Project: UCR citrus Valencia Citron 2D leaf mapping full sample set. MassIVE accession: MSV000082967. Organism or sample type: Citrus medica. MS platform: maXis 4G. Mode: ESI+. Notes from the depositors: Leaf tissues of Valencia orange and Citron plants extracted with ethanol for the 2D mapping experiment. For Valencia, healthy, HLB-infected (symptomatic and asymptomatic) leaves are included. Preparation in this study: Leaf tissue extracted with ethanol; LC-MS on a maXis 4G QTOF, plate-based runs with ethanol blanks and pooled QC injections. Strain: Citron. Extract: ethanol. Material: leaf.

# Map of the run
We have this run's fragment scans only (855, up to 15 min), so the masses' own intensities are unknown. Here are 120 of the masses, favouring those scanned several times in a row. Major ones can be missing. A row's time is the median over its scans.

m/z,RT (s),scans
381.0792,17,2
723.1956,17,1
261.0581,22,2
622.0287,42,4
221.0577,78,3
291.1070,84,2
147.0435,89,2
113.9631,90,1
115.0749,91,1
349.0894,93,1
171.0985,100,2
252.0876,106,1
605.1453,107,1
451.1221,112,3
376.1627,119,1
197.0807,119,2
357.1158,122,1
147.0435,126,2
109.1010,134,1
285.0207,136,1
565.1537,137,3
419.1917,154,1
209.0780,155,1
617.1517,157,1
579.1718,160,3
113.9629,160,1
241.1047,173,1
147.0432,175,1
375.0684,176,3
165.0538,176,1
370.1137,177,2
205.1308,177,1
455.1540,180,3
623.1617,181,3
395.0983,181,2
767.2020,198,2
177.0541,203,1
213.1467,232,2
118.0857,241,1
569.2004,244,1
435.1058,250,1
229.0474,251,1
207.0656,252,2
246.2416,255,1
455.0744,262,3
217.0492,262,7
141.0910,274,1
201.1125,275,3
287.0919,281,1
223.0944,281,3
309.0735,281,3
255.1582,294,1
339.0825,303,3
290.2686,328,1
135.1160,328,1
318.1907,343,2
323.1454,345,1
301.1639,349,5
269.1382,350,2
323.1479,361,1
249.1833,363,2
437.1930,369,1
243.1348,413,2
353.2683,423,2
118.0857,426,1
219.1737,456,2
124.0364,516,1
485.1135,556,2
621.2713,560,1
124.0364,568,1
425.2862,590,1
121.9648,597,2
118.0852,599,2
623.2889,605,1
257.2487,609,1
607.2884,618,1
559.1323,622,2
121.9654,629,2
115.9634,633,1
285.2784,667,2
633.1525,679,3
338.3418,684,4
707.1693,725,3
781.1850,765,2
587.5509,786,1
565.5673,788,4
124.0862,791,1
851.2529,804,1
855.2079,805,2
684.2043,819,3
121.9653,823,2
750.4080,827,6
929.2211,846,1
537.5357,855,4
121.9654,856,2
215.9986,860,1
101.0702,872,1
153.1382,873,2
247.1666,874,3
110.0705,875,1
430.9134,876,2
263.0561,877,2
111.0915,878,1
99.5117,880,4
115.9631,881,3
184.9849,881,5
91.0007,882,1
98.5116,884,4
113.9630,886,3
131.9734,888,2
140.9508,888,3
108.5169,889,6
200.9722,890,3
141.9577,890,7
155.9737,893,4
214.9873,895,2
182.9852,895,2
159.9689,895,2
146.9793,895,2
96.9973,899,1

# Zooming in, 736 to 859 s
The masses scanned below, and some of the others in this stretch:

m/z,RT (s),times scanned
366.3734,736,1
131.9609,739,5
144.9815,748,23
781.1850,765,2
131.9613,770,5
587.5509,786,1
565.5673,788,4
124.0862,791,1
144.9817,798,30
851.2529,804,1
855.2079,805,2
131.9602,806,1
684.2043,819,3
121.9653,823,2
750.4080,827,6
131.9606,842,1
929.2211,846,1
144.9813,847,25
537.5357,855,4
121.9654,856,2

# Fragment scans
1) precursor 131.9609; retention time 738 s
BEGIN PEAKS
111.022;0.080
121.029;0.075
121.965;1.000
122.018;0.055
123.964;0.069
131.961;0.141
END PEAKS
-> Reads as inorganic or metal-containing ion. This scan alone may not settle the call. Estimated probability 0.77.

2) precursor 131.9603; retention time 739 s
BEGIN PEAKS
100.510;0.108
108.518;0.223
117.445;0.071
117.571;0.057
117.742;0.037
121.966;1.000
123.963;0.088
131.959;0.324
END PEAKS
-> Reads as inorganic or metal-containing ion. This scan alone may not settle the call. Estimated probability 0.52.

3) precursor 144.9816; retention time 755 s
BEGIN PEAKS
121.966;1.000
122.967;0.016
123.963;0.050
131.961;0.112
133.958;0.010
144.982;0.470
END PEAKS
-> Reads as inorganic or metal-containing ion. Estimated probability 0.80.

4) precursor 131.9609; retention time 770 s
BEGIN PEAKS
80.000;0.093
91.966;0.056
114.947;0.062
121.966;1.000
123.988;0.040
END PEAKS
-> Reads as inorganic or metal-containing ion. This scan alone may not settle the call. Estimated probability 0.66.

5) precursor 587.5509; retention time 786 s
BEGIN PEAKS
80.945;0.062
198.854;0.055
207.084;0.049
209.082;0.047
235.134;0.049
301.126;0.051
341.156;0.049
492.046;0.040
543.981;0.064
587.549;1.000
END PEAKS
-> The ion is C36H72N2NaO2+. This ion alone may not settle the call.

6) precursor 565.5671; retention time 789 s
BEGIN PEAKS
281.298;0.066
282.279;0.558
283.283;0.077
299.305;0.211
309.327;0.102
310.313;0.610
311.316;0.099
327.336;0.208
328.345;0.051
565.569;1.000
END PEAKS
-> The ion is C36H73N2O2+. Estimated probability 1.00.
Assigned peaks: 282.279: C18H36NO+ | 299.305: C18H39N2O+ | 309.327: C20H41N2+ | 327.336: C20H43N2O+ | 565.569: C36H73N2O2+ (precursor)

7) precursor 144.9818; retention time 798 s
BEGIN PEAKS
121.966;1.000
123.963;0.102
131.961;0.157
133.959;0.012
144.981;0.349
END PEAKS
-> Reads as inorganic or metal-containing ion. Estimated probability 0.80.

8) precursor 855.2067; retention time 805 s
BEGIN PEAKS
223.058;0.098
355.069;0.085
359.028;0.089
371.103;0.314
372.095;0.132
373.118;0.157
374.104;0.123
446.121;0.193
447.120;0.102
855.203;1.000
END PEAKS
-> Ion formula probably C42H40NaO18+. This scan alone may not settle the call. Estimated probability 0.76.
Assigned peaks: 373.118: C25H18NaO2+ | 855.203: C42H40NaO18+ (precursor)

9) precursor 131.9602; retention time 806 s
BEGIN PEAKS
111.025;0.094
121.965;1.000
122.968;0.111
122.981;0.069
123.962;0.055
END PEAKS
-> Reads as inorganic or metal-containing ion. This scan alone may not settle the call. Estimated probability 0.75.

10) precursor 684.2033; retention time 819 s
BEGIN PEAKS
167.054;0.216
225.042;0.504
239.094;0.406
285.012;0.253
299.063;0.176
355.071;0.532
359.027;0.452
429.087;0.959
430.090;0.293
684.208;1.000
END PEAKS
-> Reads as siloxane background ion. This scan alone may not settle the call. Estimated probability 0.93.

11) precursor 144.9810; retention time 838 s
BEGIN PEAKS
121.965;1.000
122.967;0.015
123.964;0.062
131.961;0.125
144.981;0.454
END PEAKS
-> Reads as inorganic or metal-containing ion. Estimated probability 0.80.

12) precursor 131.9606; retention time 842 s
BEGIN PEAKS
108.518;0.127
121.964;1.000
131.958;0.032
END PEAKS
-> Reads as inorganic or metal-containing ion. This scan alone may not settle the call. Estimated probability 0.71.

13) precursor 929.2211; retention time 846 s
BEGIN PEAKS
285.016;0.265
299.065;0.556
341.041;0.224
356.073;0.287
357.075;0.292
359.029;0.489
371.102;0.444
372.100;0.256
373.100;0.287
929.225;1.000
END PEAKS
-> Reads as siloxane background ion. This scan alone may not settle the call. Estimated probability 0.93.

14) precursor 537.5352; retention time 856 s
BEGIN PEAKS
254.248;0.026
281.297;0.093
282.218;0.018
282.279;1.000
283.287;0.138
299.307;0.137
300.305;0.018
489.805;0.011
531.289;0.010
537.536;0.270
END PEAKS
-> [M+H]+ of C34H68N2O2; a weak lead is N-[2-(hexadecanoylamino)ethyl]hexadecanamide, CCCCCCCCCCCCCCCC(=O)NCCNC(=O)CCCCCCCCCCCCCCC or something close to it. Estimated probability 0.68.
Assigned peaks: 282.279: C18H36NO+ | 299.307: C18H39N2O+ | 537.536: C34H69N2O2+ (precursor)

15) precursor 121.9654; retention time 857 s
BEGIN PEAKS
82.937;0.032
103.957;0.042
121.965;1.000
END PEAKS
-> Reads as inorganic or metal-containing ion. This scan alone may not settle the call. Estimated probability 0.75.

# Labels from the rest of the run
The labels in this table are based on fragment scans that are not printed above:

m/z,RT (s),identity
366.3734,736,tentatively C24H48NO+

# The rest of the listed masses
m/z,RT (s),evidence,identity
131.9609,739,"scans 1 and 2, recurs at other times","probably an inorganic or metal-containing ion (perhaps background, or a peak's tail)"
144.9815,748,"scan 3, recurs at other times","probably an inorganic or metal-containing ion (perhaps background, or a peak's tail)"
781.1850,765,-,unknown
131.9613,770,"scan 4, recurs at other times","probably an inorganic or metal-containing ion (perhaps background, or a peak's tail)"
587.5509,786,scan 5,probably C36H72N2NaO2+
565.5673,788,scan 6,C36H73N2O2+
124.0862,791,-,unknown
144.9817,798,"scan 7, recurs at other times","probably an inorganic or metal-containing ion (perhaps background, or a peak's tail)"
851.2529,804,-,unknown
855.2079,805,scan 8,tentatively C42H40NaO18+
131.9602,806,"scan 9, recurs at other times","probably an inorganic or metal-containing ion (perhaps background, or a peak's tail)"
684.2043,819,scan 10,probably a siloxane background ion
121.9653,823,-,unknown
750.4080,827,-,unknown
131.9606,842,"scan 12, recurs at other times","probably an inorganic or metal-containing ion (perhaps background, or a peak's tail)"
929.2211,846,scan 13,probably a siloxane background ion
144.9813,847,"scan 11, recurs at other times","probably an inorganic or metal-containing ion (perhaps background, or a peak's tail)"
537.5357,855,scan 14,"tentatively N-[2-(hexadecanoylamino)ethyl]hexadecanamide or an isomer, C34H68N2O2 [M+H]+, usually a lab contaminant"
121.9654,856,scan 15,probably an inorganic or metal-containing ion